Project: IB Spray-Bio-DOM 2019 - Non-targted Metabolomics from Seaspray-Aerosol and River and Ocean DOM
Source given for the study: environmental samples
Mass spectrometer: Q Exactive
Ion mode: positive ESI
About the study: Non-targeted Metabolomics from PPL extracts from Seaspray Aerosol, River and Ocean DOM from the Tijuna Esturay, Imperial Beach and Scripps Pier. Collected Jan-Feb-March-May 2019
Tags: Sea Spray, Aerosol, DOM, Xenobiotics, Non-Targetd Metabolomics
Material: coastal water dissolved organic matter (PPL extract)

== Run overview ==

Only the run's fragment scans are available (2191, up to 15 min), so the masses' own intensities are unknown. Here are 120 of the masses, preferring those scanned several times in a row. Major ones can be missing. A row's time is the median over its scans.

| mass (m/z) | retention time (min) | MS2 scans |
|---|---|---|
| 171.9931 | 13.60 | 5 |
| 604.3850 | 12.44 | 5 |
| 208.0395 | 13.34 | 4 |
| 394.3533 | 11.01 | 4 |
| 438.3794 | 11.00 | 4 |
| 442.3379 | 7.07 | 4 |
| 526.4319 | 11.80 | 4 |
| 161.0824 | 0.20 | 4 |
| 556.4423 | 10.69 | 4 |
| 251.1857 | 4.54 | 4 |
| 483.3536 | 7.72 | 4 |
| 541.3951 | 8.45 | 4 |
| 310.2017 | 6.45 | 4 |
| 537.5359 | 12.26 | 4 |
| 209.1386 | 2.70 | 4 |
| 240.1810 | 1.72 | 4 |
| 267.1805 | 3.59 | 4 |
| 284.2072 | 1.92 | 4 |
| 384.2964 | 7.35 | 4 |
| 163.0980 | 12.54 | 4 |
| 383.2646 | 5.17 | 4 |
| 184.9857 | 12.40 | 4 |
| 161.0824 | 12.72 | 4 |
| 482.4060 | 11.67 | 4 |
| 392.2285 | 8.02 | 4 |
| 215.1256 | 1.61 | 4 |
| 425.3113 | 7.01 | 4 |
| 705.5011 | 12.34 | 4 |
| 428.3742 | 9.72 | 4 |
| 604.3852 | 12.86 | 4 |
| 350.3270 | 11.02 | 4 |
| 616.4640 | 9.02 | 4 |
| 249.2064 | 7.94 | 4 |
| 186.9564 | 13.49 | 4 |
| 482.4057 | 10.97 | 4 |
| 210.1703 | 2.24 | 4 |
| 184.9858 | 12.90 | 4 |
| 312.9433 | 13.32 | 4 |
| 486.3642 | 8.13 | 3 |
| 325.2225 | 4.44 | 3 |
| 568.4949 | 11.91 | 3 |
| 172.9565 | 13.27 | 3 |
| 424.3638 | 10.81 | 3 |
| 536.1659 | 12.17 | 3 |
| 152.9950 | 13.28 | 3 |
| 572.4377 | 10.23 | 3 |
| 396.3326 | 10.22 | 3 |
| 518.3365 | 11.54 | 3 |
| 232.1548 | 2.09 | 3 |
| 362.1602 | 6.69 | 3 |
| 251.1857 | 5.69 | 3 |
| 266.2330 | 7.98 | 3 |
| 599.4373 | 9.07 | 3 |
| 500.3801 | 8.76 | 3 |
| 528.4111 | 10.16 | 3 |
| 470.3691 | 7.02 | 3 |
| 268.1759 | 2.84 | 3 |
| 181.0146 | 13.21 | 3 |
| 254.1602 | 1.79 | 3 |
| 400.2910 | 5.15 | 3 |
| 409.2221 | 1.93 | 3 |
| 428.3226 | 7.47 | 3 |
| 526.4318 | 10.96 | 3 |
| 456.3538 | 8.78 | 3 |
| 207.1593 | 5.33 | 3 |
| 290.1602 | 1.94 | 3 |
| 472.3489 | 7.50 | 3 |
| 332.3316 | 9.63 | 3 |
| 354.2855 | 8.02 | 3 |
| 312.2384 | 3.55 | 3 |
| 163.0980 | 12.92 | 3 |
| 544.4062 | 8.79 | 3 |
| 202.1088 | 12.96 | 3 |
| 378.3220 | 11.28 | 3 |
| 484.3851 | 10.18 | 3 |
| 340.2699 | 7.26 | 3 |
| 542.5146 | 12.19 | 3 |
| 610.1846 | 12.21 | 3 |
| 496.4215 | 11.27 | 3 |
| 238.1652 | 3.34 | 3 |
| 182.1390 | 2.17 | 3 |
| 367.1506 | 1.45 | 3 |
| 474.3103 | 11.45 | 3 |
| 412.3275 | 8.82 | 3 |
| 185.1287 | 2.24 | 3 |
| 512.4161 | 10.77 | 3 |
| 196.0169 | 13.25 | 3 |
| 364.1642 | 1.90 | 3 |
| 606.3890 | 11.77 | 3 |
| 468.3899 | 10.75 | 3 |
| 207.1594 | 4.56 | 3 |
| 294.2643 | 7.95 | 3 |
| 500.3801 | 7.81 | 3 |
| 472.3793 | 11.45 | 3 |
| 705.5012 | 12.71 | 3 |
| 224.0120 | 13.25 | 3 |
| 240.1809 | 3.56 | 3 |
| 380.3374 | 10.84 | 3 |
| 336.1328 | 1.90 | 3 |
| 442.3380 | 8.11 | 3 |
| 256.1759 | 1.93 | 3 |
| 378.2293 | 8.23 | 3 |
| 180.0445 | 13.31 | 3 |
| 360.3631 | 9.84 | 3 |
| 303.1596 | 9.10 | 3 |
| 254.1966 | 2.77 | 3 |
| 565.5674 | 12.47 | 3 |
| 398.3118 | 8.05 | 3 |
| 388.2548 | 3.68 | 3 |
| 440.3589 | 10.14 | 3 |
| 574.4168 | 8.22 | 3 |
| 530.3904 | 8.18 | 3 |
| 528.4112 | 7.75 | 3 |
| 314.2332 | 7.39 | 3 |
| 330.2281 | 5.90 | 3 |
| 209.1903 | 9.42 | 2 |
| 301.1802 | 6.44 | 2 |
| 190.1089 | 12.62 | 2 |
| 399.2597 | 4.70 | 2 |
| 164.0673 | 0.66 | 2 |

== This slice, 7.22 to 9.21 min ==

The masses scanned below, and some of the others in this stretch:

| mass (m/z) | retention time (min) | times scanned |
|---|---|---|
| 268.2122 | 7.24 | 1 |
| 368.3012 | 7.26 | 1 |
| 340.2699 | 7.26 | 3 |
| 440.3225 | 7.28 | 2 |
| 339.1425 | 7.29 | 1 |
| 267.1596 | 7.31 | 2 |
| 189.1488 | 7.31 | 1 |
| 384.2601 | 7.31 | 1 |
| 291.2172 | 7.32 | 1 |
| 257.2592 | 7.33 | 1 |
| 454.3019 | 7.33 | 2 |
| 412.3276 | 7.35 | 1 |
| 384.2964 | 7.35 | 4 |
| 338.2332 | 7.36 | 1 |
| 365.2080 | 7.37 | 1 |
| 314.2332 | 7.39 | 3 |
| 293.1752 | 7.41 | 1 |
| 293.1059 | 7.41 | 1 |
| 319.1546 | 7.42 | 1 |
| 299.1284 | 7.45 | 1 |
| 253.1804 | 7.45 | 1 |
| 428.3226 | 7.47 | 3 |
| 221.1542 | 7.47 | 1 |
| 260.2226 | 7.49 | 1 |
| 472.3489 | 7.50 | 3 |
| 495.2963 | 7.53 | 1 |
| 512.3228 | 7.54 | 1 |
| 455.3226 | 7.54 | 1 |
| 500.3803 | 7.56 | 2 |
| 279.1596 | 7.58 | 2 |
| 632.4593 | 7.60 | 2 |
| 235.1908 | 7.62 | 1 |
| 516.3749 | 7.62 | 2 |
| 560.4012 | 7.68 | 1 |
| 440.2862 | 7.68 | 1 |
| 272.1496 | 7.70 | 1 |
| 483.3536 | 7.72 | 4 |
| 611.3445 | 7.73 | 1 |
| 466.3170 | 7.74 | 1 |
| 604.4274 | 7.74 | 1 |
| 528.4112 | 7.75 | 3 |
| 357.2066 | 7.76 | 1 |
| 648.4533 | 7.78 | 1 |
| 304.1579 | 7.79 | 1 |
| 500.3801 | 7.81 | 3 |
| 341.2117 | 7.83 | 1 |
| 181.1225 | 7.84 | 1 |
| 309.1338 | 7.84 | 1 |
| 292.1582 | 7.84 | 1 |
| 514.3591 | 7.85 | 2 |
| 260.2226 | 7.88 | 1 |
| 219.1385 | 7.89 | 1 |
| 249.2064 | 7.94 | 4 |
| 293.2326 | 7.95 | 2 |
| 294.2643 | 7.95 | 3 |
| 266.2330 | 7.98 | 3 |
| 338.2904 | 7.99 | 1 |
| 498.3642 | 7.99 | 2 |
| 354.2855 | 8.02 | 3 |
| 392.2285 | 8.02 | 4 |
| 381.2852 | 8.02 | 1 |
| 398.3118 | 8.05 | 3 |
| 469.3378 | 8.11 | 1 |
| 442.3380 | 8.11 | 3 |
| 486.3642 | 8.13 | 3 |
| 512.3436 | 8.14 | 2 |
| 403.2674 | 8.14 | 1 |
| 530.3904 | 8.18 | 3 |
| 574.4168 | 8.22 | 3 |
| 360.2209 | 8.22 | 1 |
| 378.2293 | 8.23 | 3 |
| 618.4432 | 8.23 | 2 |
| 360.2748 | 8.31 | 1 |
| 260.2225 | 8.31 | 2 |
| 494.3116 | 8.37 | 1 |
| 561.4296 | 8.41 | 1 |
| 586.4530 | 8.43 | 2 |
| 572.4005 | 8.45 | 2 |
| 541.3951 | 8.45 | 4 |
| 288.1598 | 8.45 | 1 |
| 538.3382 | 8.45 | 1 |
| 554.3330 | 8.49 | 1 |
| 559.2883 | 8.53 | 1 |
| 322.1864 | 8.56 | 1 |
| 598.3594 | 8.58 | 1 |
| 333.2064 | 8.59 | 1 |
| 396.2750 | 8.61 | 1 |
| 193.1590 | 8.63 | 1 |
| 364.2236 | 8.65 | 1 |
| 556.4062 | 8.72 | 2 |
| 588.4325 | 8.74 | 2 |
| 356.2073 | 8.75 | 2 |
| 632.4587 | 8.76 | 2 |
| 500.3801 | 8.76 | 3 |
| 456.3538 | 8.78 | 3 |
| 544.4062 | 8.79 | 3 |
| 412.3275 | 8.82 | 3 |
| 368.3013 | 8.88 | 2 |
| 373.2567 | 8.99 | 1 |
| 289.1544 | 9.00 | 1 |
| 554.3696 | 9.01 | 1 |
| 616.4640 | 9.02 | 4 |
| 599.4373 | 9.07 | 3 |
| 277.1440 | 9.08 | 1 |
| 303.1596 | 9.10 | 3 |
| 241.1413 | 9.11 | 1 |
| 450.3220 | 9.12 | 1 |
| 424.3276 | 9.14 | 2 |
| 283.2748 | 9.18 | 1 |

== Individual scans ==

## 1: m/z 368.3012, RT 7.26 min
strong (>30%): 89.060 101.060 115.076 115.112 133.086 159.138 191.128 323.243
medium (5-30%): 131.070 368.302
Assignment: C18H42NO6+; most likely C18H38O6 as [M+NH4]+. No structure assigned. (p = 0.80). Likely class: Organooxygen compounds.
Peak assignments:
- 368.302 = precursor
- 323.243 = C16H35O6+ (loss of C2H7N)
- 191.128 = C9H19O4+
- 159.138 = C9H19O2+
- 133.086 = C6H13O3+
- 131.070 = C6H11O3+
- 115.112 = C7H15O+
- 115.076 = C6H11O2+
- 101.060 = C5H9O2+
- 89.060 = C4H9O2+

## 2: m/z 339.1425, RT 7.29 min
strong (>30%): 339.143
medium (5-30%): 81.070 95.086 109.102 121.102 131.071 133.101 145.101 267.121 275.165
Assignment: Best ion formula, uncertain: C15H24NaO7+. This ion alone may not settle the call. (p = 0.62).
Peak assignments:
- 339.143 = precursor
- 267.121 = C12H20NaO5+ (loss of C3H4O2)
- 145.101 = C11H13+
- 133.101 = C10H13+
- 131.071 = C6H11O3+
- 121.102 = C9H13+
- 109.102 = C8H13+
- 95.086 = C7H11+
- 81.070 = C6H9+

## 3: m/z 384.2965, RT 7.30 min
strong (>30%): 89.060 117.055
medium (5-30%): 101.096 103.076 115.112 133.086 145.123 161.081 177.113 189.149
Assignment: C18H42NO7+; most likely C18H38O7 as [M+NH4]+. No structure assigned. (p = 0.86). Likely class: Organooxygen compounds.
Peak assignments:
- 189.149 = C10H21O3+
- 177.113 = C8H17O4+
- 161.081 = C7H13O4+
- 145.123 = C8H17O2+
- 133.086 = C6H13O3+
- 117.055 = C5H9O3+
- 115.112 = C7H15O+
- 103.076 = C5H11O2+
- 101.096 = C6H13O+
- 89.060 = C4H9O2+
Chance of each structure for C18H38O7 [M+NH4]+:
- CCCCOCCOCCOCCOCCOCCOCCOCC (0.18)
- not listed (0.82)

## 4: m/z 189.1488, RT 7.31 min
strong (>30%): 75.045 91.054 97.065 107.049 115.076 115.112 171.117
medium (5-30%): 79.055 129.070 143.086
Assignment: C10H21O3+; most likely C10H20O3 as [M+H]+. No structure assigned. (p = 0.78).
Peak assignments:
- 115.112 = C7H15O+ (loss of C3H6O2)
- 115.076 = C6H11O2+ (loss of C4H10O)
- 97.065 = C6H9O+
- 91.054 = C7H7+
- 79.055 = C6H7+
- 75.045 = C3H7O2+ (loss of C7H14O)

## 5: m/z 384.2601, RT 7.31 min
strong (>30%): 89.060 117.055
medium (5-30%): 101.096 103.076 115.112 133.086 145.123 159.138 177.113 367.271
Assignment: Likely CCCCOCCOCCOCCOCCOCCOCC(=O)OC (C17H34O8, [M+NH4]+). (p = 0.71).
Peak assignments:
- 177.113 = C8H17O4+
- 159.138 = C9H19O2+
- 145.123 = C8H17O2+ from *CCOCCOCCCC
- 133.086 = C6H13O3+
- 117.055 = C5H9O3+ from *CCOCC(=O)OC
- 115.112 = C7H15O+
- 103.076 = C5H11O2+
- 101.096 = C6H13O+ from *CCOCCCC
- 89.060 = C4H9O2+
Chance of each structure for C17H34O8 [M+NH4]+:
- CCCCOCCOCCOCCOCCOCCOCC(=O)OC (0.71)
- not listed (0.29)

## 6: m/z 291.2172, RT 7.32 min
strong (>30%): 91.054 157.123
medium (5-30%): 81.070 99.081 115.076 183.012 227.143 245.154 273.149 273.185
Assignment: Best ion formula, uncertain: C15H31O5+. (p = 0.59).
Peak assignments:
- 157.123 = C9H17O2+ (loss of C6H14O3)
- 115.076 = C6H11O2+ (loss of C9H20O3)
- 99.081 = C6H11O+ (loss of C9H20O4)
- 91.054 = C7H7+
- 81.070 = C6H9+

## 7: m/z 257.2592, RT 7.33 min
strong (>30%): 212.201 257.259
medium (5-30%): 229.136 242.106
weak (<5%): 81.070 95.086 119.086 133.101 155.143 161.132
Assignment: C15H33N2O+; most likely C15H32N2O as [M+H]+. No structure assigned. (p = 0.98).
Peak assignments:
- 257.259 = precursor
- 212.201 = C13H26NO+ (loss of C2H7N)
- 95.086 = C7H11+
Chance of each structure for C15H32N2O [M+H]+:
- N-[3-(dimethylamino)propyl]decanamide, CCCCCCCCCC(=O)NCCCN(C)C (0.50)
- not listed (0.50)

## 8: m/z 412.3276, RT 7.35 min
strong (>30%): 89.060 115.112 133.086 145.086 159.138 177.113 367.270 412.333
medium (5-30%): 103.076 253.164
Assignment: C20H46NO7+; most likely C20H42O7 as [M+NH4]+. No structure assigned. (p = 0.89).
Peak assignments:
- 367.270 = C18H39O7+ (loss of C2H7N)
- 253.164 = C11H25O6+ (loss of C9H21NO)
- 177.113 = C8H17O4+
- 159.138 = C9H19O2+
- 145.086 = C7H13O3+
- 133.086 = C6H13O3+
- 115.112 = C7H15O+
- 103.076 = C5H11O2+
- 89.060 = C4H9O2+

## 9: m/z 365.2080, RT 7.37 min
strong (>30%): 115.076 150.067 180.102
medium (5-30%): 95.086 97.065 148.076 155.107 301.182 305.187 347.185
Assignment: C19H29N2O5+; most likely C19H28N2O5 as [M+H]+. No structure assigned. A better scan would help confirm this. (p = 0.80).
Peak assignments:
- 305.187 = C17H25N2O3+ (loss of C2H4O2)
- 180.102 = C10H14NO2+ (loss of C9H15NO3)
- 155.107 = C9H15O2+
- 148.076 = C9H10NO+
- 115.076 = C6H11O2+
- 97.065 = C6H9O+
- 95.086 = C7H11+

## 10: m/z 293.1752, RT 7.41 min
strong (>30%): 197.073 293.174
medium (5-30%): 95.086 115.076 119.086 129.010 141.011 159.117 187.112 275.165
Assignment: Composition C17H25O4+; not identified further. (p = 1.00).
Peak assignments:
- 293.174 = precursor
- 275.165 = C17H23O3+ (loss of H2O)
- 187.112 = C13H15O+ (loss of C4H10O3)
- 159.117 = C12H15+ (loss of C5H10O4)
- 119.086 = C9H11+ (loss of C8H14O4)
- 115.076 = C6H11O2+ (loss of C11H14O2)
- 95.086 = C7H11+ (loss of C10H14O4)

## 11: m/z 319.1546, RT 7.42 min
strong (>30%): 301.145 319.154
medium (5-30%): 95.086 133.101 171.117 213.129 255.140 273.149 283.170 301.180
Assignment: C18H23O5+; most likely C18H22O5 as [M+H]+. No structure assigned. (p = 0.87).
Peak assignments:
- 319.154 = precursor
- 301.145 = C18H21O4+ (loss of H2O)
- 273.149 = C17H21O3+ (loss of CH2O2)
- 213.129 = C15H17O+ (loss of C3H6O4)
- 171.117 = C13H15+ (loss of C5H8O5)
- 133.101 = C10H13+ (loss of C8H10O5)
- 95.086 = C7H11+

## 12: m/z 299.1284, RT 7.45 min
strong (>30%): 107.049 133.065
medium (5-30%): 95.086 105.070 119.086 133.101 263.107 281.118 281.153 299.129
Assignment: Likely Enterolactone, O=C1OCC(Cc2cccc(O)c2)C1Cc1cccc(O)c1 (C18H18O4, [M+H]+). (p = 0.77).
Peak assignments:
- 299.129 = precursor
- 281.118 = C18H17O3+ (loss of H2O)
- 263.107 = C18H15O2+ (loss of 2 H2O)
- 133.101 = C10H13+ (loss of C8H6O4)
- 133.065 = C9H9O+ (loss of C9H10O3)
- 119.086 = C9H11+ (loss of C9H8O4)
- 107.049 = C7H7O+ from *Cc1cccc(O)c1
- 105.070 = C8H9+ (loss of C10H10O4)
- 95.086 = C7H11+
Chance of each structure for C18H18O4 [M+H]+:
- Enterolactone, O=C1OCC(Cc2cccc(O)c2)C1Cc1cccc(O)c1 (0.77)
- 4,5-bis[(3-hydroxyphenyl)methyl]oxolan-3-one, O=C1COC(Cc2cccc(O)c2)C1Cc1cccc(O)c1 (0.08)
- not listed (0.15)

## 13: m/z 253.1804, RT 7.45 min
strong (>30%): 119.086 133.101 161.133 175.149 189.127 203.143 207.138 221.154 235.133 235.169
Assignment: C15H25O3+; most likely C15H24O3 as [M+H]+. No structure assigned. (p = 0.84).
Peak assignments:
- 235.169 = C15H23O2+ (loss of H2O)
- 221.154 = C14H21O2+ (loss of CH4O)
- 207.138 = C13H19O2+ (loss of C2H6O)
- 203.143 = C14H19O+
- 189.127 = C13H17O+
- 175.149 = C13H19+ (loss of C2H6O3)
- 161.133 = C12H17+ (loss of C3H8O3)
- 133.101 = C10H13+ (loss of C5H12O3)
- 119.086 = C9H11+ (loss of C6H14O3)

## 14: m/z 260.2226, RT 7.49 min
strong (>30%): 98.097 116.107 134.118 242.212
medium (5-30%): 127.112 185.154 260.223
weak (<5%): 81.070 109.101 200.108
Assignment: Tentatively N,N-bis(2-hydroxypropyl)octanamide, CCCCCCCC(=O)N(CC(C)O)CC(C)O (C14H29NO3, [M+H]+). (p = 0.65). Likely class: Fatty Acyls.
Peak assignments:
- 260.223 = precursor
- 242.212 = C14H28NO2+ (loss of H2O)
- 185.154 = C11H21O2+ (loss of C3H9NO)
- 134.118 = C6H16NO2+ (loss of C8H14O)
- 127.112 = C8H15O+ (loss of C6H15NO2)
- 116.107 = C6H14NO+ (loss of C8H16O2)
- 98.097 = C6H12N+ (loss of C8H18O3)
Chance of each structure for C14H29NO3 [M+H]+:
- N,N-bis(2-hydroxypropyl)octanamide, CCCCCCCC(=O)N(CC(C)O)CC(C)O (0.65)
- not listed (0.35)

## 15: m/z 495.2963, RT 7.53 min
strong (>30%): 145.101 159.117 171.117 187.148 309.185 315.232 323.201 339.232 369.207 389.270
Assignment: Best ion formula, uncertain: C27H43O8+. This ion alone may not settle the call. (p = 0.85).
Peak assignments:
- 389.270 = C24H37O4+ (loss of C3H6O4)
- 315.232 = C21H31O2+ (loss of C6H12O6)
- 187.148 = C14H19+
- 171.117 = C13H15+
- 159.117 = C12H15+
- 145.101 = C11H13+

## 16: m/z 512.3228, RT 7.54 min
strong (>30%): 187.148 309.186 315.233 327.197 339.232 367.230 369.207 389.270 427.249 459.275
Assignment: C27H46NO8+; most likely C27H42O8 as [M+NH4]+. No structure assigned. (p = 0.86).
Peak assignments:
- 459.275 = C27H39O6+ (loss of 2 H2O + NH3)
- 427.249 = C26H35O5+
- 389.270 = C24H37O4+ (loss of C3H9NO4)
- 315.233 = C21H31O2+ (loss of C6H15NO6)
- 187.148 = C14H19+

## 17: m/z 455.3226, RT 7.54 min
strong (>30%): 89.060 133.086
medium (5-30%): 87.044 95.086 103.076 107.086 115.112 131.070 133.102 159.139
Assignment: C22H47O9+; most likely C22H46O9 as [M+H]+. No structure assigned. (p = 0.94).
Peak assignments:
- 159.139 = C9H19O2+
- 133.102 = C10H13+
- 133.086 = C6H13O3+
- 131.070 = C6H11O3+
- 115.112 = C7H15O+
- 107.086 = C8H11+
- 103.076 = C5H11O2+
- 95.086 = C7H11+
- 89.060 = C4H9O2+
- 87.044 = C4H7O2+

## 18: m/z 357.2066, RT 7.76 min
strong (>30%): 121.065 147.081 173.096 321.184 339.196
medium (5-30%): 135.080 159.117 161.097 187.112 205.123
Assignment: Composition C22H29O4+; not identified further. (p = 1.00). Likely class: Steroids and steroid derivatives.
Peak assignments:
- 339.196 = C22H27O3+ (loss of H2O)
- 205.123 = C13H17O2+ (loss of C9H12O2)
- 187.112 = C13H15O+ (loss of C9H14O3)
- 173.096 = C12H13O+ (loss of C10H16O3)
- 161.097 = C11H13O+ (loss of C11H16O3)
- 159.117 = C12H15+ (loss of C10H14O4)
- 147.081 = C10H11O+
- 135.080 = C9H11O+
- 121.065 = C8H9O+

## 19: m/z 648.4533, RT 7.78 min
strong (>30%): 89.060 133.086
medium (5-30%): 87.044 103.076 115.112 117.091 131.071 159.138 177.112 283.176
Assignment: C30H66NO13+; most likely C30H62O13 as [M+NH4]+. No structure assigned. (p = 0.99). Likely class: Organooxygen compounds.
Peak assignments:
- 283.176 = C12H27O7+
- 177.112 = C8H17O4+
- 159.138 = C9H19O2+
- 133.086 = C6H13O3+
- 131.071 = C6H11O3+
- 117.091 = C6H13O2+
- 115.112 = C7H15O+
- 103.076 = C5H11O2+
- 89.060 = C4H9O2+
- 87.044 = C4H7O2+

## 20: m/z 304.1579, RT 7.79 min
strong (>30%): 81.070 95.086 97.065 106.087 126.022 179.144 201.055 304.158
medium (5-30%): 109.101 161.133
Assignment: C14H26NO4S+; most likely C14H25NO4S as [M+H]+. No structure assigned. (p = 0.83).
Peak assignments:
- 304.158 = precursor
- 179.144 = C12H19O+ (loss of C2H7NO3S)
- 161.133 = C12H17+
- 126.022 = C2H8NO3S+ (loss of C12H18O)
- 109.101 = C8H13+ (loss of C6H13NO4S)
- 106.087 = C4H12NO2+ (loss of C10H14O2S)
- 97.065 = C6H9O+
- 95.086 = C7H11+
- 81.070 = C6H9+

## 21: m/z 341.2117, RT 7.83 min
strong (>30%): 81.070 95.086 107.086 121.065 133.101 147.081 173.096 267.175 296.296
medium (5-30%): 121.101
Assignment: Composition C22H29O3+; not identified further. (p = 0.99).
Peak assignments:
- 267.175 = C19H23O+ (loss of C3H6O2)
- 173.096 = C12H13O+ (loss of C10H16O2)
- 147.081 = C10H11O+ (loss of C12H18O2)
- 133.101 = C10H13+
- 121.101 = C9H13+
- 121.065 = C8H9O+
- 107.086 = C8H11+
- 95.086 = C7H11+
- 81.070 = C6H9+
Chance of each structure:
- CC(C(=O)O)C1CCC2C3CCC4=CC(=O)C=CC4(C)C3=CCC12C as [M+H]+ (in silico) (0.05)
- 9alpha-hydroxy-3-oxo-23,24-bisnorchola-1,4-dien-22-oate, CC(C(=O)O)C1CCC2C3CCC4=CC(=O)C=CC4(C)C3(O)CCC12C as [M+H-H2O]+ (0.04)
- Bendigole A, CC(C(=O)O)C1CCC2C3CCC4=CC(=O)C=CC4(C)C3CC(O)C12C as [M+H-H2O]+ (0.03)
- not listed (0.88)

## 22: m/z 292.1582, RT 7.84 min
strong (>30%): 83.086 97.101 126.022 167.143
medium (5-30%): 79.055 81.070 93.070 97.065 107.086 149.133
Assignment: C13H26NO4S+; most likely C13H25NO4S as [M+H]+. No structure assigned. (p = 0.90).
Peak assignments:
- 167.143 = C11H19O+ (loss of C2H7NO3S)
- 149.133 = C11H17+
- 126.022 = C2H8NO3S+ (loss of C11H18O)
- 107.086 = C8H11+
- 97.101 = C7H13+ (loss of C6H13NO4S)
- 97.065 = C6H9O+ (loss of C7H17NO3S)
- 93.070 = C7H9+
- 83.086 = C6H11+
- 81.070 = C6H9+
- 79.055 = C6H7+

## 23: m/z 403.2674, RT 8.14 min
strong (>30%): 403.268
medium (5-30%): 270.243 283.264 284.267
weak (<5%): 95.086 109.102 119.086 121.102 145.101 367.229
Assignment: Composition C19H40NaO7+; not identified further. This ion alone may not settle the call.

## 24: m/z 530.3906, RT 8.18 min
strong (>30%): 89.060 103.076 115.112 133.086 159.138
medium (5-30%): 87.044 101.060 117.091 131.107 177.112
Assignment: C25H56NO10+; most likely C25H52O10 as [M+NH4]+. No structure assigned. (p = 0.94). Likely class: Organooxygen compounds.
Peak assignments:
- 177.112 = C8H17O4+
- 159.138 = C9H19O2+
- 133.086 = C6H13O3+
- 131.107 = C7H15O2+
- 117.091 = C6H13O2+
- 115.112 = C7H15O+
- 103.076 = C5H11O2+
- 101.060 = C5H9O2+
- 89.060 = C4H9O2+
- 87.044 = C4H7O2+

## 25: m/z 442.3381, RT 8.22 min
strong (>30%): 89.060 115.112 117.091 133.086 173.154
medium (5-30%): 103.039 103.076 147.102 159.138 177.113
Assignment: C21H48NO8+; most likely C21H44O8 as [M+NH4]+. No structure assigned. (p = 0.92). Likely class: Organooxygen compounds.
Peak assignments:
- 177.113 = C8H17O4+
- 173.154 = C10H21O2+
- 159.138 = C9H19O2+
- 147.102 = C7H15O3+
- 133.086 = C6H13O3+
- 117.091 = C6H13O2+
- 115.112 = C7H15O+
- 103.076 = C5H11O2+
- 103.039 = C4H7O3+
- 89.060 = C4H9O2+

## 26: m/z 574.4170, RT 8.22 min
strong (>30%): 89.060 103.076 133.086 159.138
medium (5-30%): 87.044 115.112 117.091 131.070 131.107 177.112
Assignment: C27H60NO11+; most likely C27H56O11 as [M+NH4]+. No structure assigned. (p = 0.98). Likely class: Organooxygen compounds.
Peak assignments:
- 177.112 = C8H17O4+
- 159.138 = C9H19O2+
- 133.086 = C6H13O3+
- 131.107 = C7H15O2+
- 131.070 = C6H11O3+
- 117.091 = C6H13O2+
- 115.112 = C7H15O+
- 103.076 = C5H11O2+
- 89.060 = C4H9O2+
- 87.044 = C4H7O2+

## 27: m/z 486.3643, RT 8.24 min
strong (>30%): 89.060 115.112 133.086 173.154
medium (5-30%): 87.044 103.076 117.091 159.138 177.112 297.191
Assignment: C23H52NO9+; most likely C23H48O9 as [M+NH4]+. No structure assigned. (p = 0.96). Likely class: Organooxygen compounds.
Peak assignments:
- 297.191 = C13H29O7+ (loss of C10H23NO2)
- 177.112 = C8H17O4+
- 173.154 = C10H21O2+
- 159.138 = C9H19O2+
- 133.086 = C6H13O3+
- 117.091 = C6H13O2+
- 115.112 = C7H15O+
- 103.076 = C5H11O2+
- 89.060 = C4H9O2+
- 87.044 = C4H7O2+

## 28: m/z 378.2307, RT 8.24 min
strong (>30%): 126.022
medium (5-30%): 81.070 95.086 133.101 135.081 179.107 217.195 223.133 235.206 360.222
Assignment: Level 3: related to FA 14:1 amide of taurine, with +C2H4O (+44.0262 Da). Formula C18H35NO5S, [M+H]+. The scaffold is a hypothesis.
Peak assignments:
- 235.206 = C16H27O+
- 135.081 = C9H11O+
- 126.022 = C2H8NO3S+
- 95.086 = C7H11+
- 81.070 = C6H9+

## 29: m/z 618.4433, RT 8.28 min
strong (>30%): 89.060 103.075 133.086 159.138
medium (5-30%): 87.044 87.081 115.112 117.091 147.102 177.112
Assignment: C29H64NO12+; most likely C29H60O12 as [M+NH4]+. No structure assigned. (p = 0.96). Likely class: Organooxygen compounds.
Peak assignments:
- 177.112 = C8H17O4+
- 159.138 = C9H19O2+
- 147.102 = C7H15O3+
- 133.086 = C6H13O3+
- 117.091 = C6H13O2+
- 115.112 = C7H15O+
- 103.075 = C5H11O2+
- 89.060 = C4H9O2+
- 87.081 = C5H11O+
- 87.044 = C4H7O2+

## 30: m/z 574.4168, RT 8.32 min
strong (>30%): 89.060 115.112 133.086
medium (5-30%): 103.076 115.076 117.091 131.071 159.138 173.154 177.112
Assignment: C27H60NO11+; most likely C27H56O11 as [M+NH4]+. No structure assigned. (p = 0.94). Likely class: Organooxygen compounds.
Peak assignments:
- 177.112 = C8H17O4+
- 173.154 = C10H21O2+
- 159.138 = C9H19O2+
- 133.086 = C6H13O3+
- 131.071 = C6H11O3+
- 117.091 = C6H13O2+
- 115.112 = C7H15O+
- 115.076 = C6H11O2+
- 103.076 = C5H11O2+
- 89.060 = C4H9O2+

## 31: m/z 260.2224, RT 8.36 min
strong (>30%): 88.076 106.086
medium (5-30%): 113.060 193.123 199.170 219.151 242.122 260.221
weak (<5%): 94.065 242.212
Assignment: C14H30NO3+; most likely C14H29NO3 as [M+H]+. No structure assigned. (p = 0.90). Likely class: Fatty Acyls.
Peak assignments:
- 260.221 = precursor
- 242.212 = C14H28NO2+ (loss of H2O)
- 199.170 = C12H23O2+ (loss of C2H7NO)
- 113.060 = C6H9O2+
- 106.086 = C4H12NO2+ (loss of C10H18O)
- 94.065 = C6H8N+
- 88.076 = C4H10NO+ (loss of C10H20O2)
Chance of each structure for C14H29NO3 [M+H]+:
- N,N-bis(2-hydroxyethyl)decanamide, CCCCCCCCCC(=O)N(CCO)CCO (0.43)
- not listed (0.57)

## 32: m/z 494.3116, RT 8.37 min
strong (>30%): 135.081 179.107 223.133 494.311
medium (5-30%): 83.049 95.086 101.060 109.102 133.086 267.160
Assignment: C27H44NO7+; most likely C27H40O7 as [M+NH4]+. No structure assigned. (p = 0.70).
Peak assignments:
- 494.311 = precursor
- 267.160 = C15H23O4+
- 223.133 = C13H19O3+
- 179.107 = C11H15O2+
- 135.081 = C9H11O+
- 109.102 = C8H13+
- 101.060 = C5H9O2+
- 95.086 = C7H11+
- 83.049 = C5H7O+

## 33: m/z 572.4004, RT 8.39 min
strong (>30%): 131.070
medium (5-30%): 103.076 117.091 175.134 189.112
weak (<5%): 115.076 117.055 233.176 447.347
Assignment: C27H58NO11+; most likely C27H54O11 as [M+NH4]+. No structure assigned. (p = 0.99). Likely class: Organooxygen compounds.
Peak assignments:
- 189.112 = C9H17O4+
- 175.134 = C9H19O3+
- 131.070 = C6H11O3+
- 117.091 = C6H13O2+
- 103.076 = C5H11O2+
Chance of each structure for C27H54O11 [M+NH4]+:
- CC(O)COC(C)COC(C)COC(C)COC(C)COC(C)COC(C)COC(C)COC(C)C(=O)O (in silico) (0.21)
- CC(O)COC(C)COC(C)COC(C)C(=O)OC(C)COC(C)COC(C)COC(C)COC(C)CO (0.06)
- CC(O)COC(C)COC(C)COC(C)COC(C)COC(C)COC(C)COC(C)COCCC(=O)O (0.04)
- not listed (0.69)

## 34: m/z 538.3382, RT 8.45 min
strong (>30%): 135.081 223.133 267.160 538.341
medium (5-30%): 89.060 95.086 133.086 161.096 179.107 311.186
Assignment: Ranked ion formulas (unconfirmed): C29H48NO8+ 0.84. Assuming C29H48NO8+: fragment formulas: 311.186 C17H27O5+, 267.160 C15H23O4+, 223.133 C13H19O3+, 179.107 C11H15O2+, 161.096 C11H13O+, 135.081 C9H11O+, 95.086 C7H11+. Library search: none.

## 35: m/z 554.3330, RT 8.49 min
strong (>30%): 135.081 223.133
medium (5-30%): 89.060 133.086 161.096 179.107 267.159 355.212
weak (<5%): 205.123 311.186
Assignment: Composition C29H48NO9+; not identified further. (p = 0.98). Likely class: Benzene and substituted derivatives.
Peak assignments:
- 355.212 = C19H31O6+ (loss of C10H17NO3)
- 311.186 = C17H27O5+
- 267.159 = C15H23O4+
- 223.133 = C13H19O3+
- 205.123 = C13H17O2+
- 179.107 = C11H15O2+
- 161.096 = C11H13O+
- 135.081 = C9H11O+
- 133.086 = C6H13O3+
- 89.060 = C4H9O2+

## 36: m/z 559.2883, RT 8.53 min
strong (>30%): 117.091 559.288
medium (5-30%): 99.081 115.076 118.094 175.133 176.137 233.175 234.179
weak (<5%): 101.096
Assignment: C29H44NaO9+; most likely C29H44O9 as [M+Na]+. No structure assigned. (p = 0.88). Likely class: Benzene and substituted derivatives. This ion alone may not settle the call.
Peak assignments:
- 559.288 = precursor
- 233.175 = C12H25O4+
- 175.133 = C9H19O3+
- 117.091 = C6H13O2+
- 115.076 = C6H11O2+
- 101.096 = C6H13O+
- 99.081 = C6H11O+

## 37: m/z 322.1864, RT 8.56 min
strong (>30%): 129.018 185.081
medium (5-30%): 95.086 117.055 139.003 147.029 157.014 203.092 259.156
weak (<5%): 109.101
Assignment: C14H28NO7+; most likely C14H24O7 as [M+NH4]+. No structure assigned. (p = 0.97). Likely class: Carboxylic acids and derivatives.
Peak assignments:
- 203.092 = C9H15O5+ (loss of C5H13NO2)
- 157.014 = C6H5O5+
- 147.029 = C5H7O5+ (loss of C9H21NO2)
- 129.018 = C5H5O4+
- 117.055 = C5H9O3+
- 95.086 = C7H11+
Chance of each structure for C14H24O7 [M+NH4]+:
- 1,3-Dibutyl citrate, CCCCOC(=O)CC(O)(CC(=O)OCCCC)C(=O)O (0.28)
- 5-butoxy-3-butoxycarbonyl-3-hydroxy-5-oxopentanoic acid, CCCCOC(=O)CC(O)(CC(=O)O)C(=O)OCCCC (0.09)
- not listed (0.63)

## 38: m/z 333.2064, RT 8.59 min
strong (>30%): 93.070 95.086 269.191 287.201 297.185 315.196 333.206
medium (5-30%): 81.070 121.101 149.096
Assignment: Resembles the [M+H-2H2O]+ spectrum of a known compound (CC1CCC2(CO)C(C(=O)O)=CCCC2C1(C)CCC(CO)CCO, m/z 319.2268); the precursor differs by +O -H2. That gives C20H29O4+. The formula is firmer than the structure.
Peak assignments:
- 333.206 = precursor
- 315.196 = C20H27O3+ (loss of H2O)
- 297.185 = C20H25O2+ (loss of 2 H2O)
- 287.201 = C19H27O2+ (loss of CH2O2)
- 269.191 = C19H25O+ (loss of CH2O2 + H2O)
- 149.096 = C10H13O+ (loss of C10H16O3)
- 121.101 = C9H13+
- 95.086 = C7H11+
- 93.070 = C7H9+
- 81.070 = C6H9+

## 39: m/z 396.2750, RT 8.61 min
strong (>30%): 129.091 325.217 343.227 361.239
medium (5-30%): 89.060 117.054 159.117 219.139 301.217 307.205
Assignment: Best ion formula, uncertain: C22H38NO5+. (p = 0.87).
Peak assignments:
- 361.239 = C22H33O4+ (loss of H2O + NH3)
- 343.227 = C22H31O3+ (loss of 2 H2O + NH3)
- 325.217 = C22H29O2+
- 307.205 = C22H27O+
- 301.217 = C20H29O2+
- 219.139 = C14H19O2+ (loss of C8H19NO3)
- 159.117 = C12H15+
- 129.091 = C7H13O2+
- 117.054 = C5H9O3+

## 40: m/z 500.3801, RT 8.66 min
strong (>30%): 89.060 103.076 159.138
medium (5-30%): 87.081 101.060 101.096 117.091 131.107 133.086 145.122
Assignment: C24H54NO9+; most likely C24H50O9 as [M+NH4]+. No structure assigned. (p = 0.95). Likely class: Organooxygen compounds.
Peak assignments:
- 159.138 = C9H19O2+
- 145.122 = C8H17O2+
- 133.086 = C6H13O3+
- 131.107 = C7H15O2+
- 117.091 = C6H13O2+
- 103.076 = C5H11O2+
- 101.096 = C6H13O+
- 101.060 = C5H9O2+
- 89.060 = C4H9O2+
- 87.081 = C5H11O+

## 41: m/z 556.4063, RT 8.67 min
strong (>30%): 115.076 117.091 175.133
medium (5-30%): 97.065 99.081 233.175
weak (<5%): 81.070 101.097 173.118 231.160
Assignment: C27H58NO10+; most likely C27H54O10 as [M+NH4]+. No structure assigned. (p = 0.97).
Peak assignments:
- 233.175 = C12H25O4+
- 231.160 = C12H23O4+
- 175.133 = C9H19O3+
- 173.118 = C9H17O3+
- 117.091 = C6H13O2+
- 115.076 = C6H11O2+
- 101.097 = C6H13O+
- 99.081 = C6H11O+
- 97.065 = C6H9O+

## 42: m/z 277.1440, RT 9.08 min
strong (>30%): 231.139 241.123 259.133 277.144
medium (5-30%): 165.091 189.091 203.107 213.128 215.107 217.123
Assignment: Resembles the [M+H]+ spectrum of a known compound (CC(C(=O)O)=C1CCC2(C)CCC(=O)C(C)C2C1=O, m/z 265.1434); the precursor differs by +C. So [M+H]+ of C16H20O4. The scaffold is a hypothesis.
Peak assignments:
- 277.144 = precursor
- 259.133 = C16H19O3+ (loss of H2O)
- 241.123 = C16H17O2+ (loss of 2 H2O)
- 231.139 = C15H19O2+ (loss of CH2O2)
- 217.123 = C14H17O2+ (loss of C2H4O2)
- 213.128 = C15H17O+ (loss of CH2O2 + H2O)
- 203.107 = C13H15O2+ (loss of C3H6O2)
- 189.091 = C12H13O2+ (loss of C4H8O2)

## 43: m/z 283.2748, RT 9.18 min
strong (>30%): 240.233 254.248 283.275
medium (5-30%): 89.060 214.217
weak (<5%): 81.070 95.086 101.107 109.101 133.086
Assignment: Composition C17H35N2O+; not identified further. (p = 0.94).
Peak assignments:
- 283.275 = precursor
- 254.248 = C16H32NO+ (loss of CH3N)
- 240.233 = C15H30NO+ (loss of C2H5N)
- 214.217 = C13H28NO+ (loss of C4H7N)

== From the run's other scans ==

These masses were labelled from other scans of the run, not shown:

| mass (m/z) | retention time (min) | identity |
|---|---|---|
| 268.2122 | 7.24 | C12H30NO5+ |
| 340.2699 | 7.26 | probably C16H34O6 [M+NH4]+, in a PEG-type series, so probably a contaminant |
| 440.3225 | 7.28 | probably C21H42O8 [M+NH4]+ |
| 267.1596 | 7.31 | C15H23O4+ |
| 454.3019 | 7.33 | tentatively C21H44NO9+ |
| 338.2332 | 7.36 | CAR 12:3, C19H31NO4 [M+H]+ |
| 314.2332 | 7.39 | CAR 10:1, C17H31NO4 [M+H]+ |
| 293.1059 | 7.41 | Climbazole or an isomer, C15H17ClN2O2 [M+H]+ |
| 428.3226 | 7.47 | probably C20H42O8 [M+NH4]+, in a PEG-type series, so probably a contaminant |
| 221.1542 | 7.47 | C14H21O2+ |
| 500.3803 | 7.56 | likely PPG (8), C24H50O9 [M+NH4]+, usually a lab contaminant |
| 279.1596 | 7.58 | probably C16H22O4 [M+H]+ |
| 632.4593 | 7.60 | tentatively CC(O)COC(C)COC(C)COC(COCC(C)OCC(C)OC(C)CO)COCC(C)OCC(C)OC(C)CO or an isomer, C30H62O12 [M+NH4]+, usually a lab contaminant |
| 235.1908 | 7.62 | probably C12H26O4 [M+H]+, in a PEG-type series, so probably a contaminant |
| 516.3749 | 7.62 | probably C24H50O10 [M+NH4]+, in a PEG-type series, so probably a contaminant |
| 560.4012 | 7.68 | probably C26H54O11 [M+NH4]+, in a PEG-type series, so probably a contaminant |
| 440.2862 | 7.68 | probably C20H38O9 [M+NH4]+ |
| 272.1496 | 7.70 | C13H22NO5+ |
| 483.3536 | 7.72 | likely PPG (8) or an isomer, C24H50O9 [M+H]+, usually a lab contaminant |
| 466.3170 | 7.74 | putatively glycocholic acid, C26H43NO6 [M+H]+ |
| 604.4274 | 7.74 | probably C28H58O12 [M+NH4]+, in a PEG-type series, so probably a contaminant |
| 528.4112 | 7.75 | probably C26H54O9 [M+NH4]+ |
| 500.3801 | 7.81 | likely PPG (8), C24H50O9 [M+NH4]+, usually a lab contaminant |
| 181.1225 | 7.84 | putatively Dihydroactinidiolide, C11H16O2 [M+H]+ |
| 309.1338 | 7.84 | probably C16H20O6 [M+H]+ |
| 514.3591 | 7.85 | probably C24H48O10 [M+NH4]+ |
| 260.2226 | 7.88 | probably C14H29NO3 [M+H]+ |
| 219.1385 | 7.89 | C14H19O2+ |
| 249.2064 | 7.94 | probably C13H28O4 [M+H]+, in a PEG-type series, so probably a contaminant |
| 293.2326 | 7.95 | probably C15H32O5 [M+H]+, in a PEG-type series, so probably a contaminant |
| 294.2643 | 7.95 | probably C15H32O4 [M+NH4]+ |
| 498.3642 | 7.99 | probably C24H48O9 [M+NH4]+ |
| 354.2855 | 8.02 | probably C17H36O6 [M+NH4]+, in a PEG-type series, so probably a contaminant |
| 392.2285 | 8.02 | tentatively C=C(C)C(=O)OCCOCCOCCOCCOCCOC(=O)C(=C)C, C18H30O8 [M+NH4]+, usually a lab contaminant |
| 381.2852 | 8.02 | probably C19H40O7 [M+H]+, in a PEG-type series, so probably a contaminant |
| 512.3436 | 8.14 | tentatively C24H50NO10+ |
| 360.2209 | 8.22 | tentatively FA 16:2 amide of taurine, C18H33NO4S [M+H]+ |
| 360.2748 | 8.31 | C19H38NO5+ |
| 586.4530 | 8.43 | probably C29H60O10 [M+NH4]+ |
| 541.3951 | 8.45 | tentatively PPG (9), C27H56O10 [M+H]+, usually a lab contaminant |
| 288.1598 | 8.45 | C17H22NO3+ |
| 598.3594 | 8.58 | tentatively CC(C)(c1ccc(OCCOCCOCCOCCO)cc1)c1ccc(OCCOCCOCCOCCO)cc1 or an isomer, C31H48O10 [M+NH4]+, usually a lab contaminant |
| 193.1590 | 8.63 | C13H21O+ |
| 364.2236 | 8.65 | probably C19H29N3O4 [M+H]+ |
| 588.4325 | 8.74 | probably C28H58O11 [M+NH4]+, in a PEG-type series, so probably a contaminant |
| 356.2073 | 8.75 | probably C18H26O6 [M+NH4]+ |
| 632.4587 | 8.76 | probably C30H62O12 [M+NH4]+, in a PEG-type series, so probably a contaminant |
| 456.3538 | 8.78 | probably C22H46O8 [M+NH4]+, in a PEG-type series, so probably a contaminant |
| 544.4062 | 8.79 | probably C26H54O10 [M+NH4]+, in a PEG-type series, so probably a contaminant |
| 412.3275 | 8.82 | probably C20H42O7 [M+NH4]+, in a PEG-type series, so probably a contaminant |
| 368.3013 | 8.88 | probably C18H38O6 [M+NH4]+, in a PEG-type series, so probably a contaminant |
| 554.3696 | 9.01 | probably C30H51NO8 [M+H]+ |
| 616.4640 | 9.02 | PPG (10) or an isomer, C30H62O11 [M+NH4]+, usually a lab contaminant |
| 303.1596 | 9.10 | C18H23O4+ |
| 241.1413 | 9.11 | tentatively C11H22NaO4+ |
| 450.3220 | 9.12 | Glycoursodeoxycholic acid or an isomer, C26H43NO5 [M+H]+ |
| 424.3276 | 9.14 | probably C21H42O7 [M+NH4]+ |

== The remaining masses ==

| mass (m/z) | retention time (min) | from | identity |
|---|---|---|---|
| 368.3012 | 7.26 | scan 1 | probably C18H38O6 [M+NH4]+ |
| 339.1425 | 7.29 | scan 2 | tentatively C15H24NaO7+ |
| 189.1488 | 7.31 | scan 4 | probably C10H20O3 [M+H]+ |
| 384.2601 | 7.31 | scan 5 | likely CCCCOCCOCCOCCOCCOCCOCC(=O)OC, C17H34O8 [M+NH4]+, usually a lab contaminant |
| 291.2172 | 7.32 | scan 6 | tentatively C15H31O5+ |
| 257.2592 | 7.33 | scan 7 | probably C15H32N2O [M+H]+ |
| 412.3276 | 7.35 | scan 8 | probably C20H42O7 [M+NH4]+ |
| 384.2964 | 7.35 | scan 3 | probably C18H38O7 [M+NH4]+, in a PEG-type series, so probably a contaminant |
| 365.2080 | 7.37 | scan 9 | probably C19H28N2O5 [M+H]+ |
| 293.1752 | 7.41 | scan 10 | C17H25O4+ |
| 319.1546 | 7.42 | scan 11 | probably C18H22O5 [M+H]+ |
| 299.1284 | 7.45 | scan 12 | likely Enterolactone, C18H18O4 [M+H]+ |
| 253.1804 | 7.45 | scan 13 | probably C15H24O3 [M+H]+ |
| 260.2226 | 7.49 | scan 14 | tentatively N,N-bis(2-hydroxypropyl)octanamide, C14H29NO3 [M+H]+, usually a lab contaminant |
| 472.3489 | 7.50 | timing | probably [M+NH4]+ of the molecule that gives 455.3226 (C22H46O9), in a PEG-type series, so probably a contaminant |
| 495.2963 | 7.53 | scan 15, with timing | probably [M+H]+ of the molecule that gives 512.3228 (C27H42O8) |
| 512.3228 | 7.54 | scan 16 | probably C27H42O8 [M+NH4]+ |
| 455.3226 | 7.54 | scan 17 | probably C22H46O9 [M+H]+, in a PEG-type series, so probably a contaminant |
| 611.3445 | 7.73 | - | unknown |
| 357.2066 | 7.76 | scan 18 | C22H29O4+ |
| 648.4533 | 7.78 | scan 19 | probably C30H62O13 [M+NH4]+, in a PEG-type series, so probably a contaminant |
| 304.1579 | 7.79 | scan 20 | probably C14H25NO4S [M+H]+ |
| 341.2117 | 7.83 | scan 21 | C22H29O3+ |
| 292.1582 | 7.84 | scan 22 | probably C13H25NO4S [M+H]+ |
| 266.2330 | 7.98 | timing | probably [M+NH4]+ of the molecule that gives 249.2064 (C13H28O4), in a PEG-type series, so probably a contaminant |
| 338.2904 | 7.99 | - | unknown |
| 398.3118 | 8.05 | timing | probably [M+NH4]+ of the molecule that gives 381.2852 (C19H40O7), in a PEG-type series, so probably a contaminant |
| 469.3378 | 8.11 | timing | probably [M+H]+ of the molecule that gives 486.3642 (C23H48O9), in a PEG-type series, so probably a contaminant |
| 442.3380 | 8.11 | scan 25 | probably C21H44O8 [M+NH4]+, in a PEG-type series, so probably a contaminant |
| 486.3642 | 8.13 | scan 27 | probably C23H48O9 [M+NH4]+, in a PEG-type series, so probably a contaminant |
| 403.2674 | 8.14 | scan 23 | probably C19H40NaO7+ |
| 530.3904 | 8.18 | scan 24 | probably C25H52O10 [M+NH4]+, in a PEG-type series, so probably a contaminant |
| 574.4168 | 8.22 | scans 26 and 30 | probably C27H56O11 [M+NH4]+, in a PEG-type series, so probably a contaminant |
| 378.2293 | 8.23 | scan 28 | probably C18H35NO5S [M+H]+, in a PEG-type series, so probably a contaminant |
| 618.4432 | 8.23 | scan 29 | probably C29H60O12 [M+NH4]+, in a PEG-type series, so probably a contaminant |
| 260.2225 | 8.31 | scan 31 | probably C14H29NO3 [M+H]+ |
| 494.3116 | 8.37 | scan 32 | probably C27H40O7 [M+NH4]+ |
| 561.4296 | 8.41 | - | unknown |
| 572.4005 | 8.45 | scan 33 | probably C27H54O11 [M+NH4]+ |
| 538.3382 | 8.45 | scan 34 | unknown |
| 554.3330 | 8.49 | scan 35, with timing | probably [M+NH4]+ of the molecule that gives 559.2883 (C29H44O9) |
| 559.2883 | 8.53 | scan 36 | probably C29H44O9 [M+Na]+ |
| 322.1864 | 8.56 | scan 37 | probably C14H24O7 [M+NH4]+ |
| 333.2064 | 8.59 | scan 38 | C20H29O4+ |
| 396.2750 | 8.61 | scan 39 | tentatively C22H38NO5+ |
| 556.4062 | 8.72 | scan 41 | probably C27H54O10 [M+NH4]+ |
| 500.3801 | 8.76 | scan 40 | probably C24H50O9 [M+NH4]+, in a PEG-type series, so probably a contaminant |
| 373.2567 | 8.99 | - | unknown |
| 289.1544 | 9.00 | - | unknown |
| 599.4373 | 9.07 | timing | probably [M+H]+ of the molecule that gives 616.4640 (PPG (10) or an isomer), usually a lab contaminant |
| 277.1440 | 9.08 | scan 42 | probably C16H20O4 [M+H]+ |
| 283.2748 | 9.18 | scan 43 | C17H35N2O+ |

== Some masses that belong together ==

- At 7.54 min, 2 masses probably come from one molecule, C27H42O8: 512.3228 [M+NH4]+ and 495.2963 [M+H]+.
- At 7.54 min, 2 masses probably come from one molecule, C22H46O9, in a PEG-type series, so probably a contaminant: 455.3226 [M+H]+ and 472.3489 [M+NH4]+.
- At 7.94 min, 2 masses probably come from one molecule, C13H28O4, in a PEG-type series, so probably a contaminant: 249.2064 [M+H]+ and 266.2330 [M+NH4]+.
- At 8.02 min, 2 masses probably come from one molecule, C19H40O7, in a PEG-type series, so probably a contaminant: 381.2852 [M+H]+ and 398.3118 [M+NH4]+.
- At 8.13 min, 2 masses probably come from one molecule, C23H48O9, in a PEG-type series, so probably a contaminant: 486.3642 [M+NH4]+ and 469.3378 [M+H]+.
- At 8.53 min, 2 masses probably come from one molecule, C29H44O9: 559.2883 [M+Na]+ and 554.3330 [M+NH4]+.
- At 9.02 min, 2 masses probably come from one molecule, PPG (10) or an isomer (C30H62O11), usually a lab contaminant: 616.4640 [M+NH4]+ and 599.4373 [M+H]+.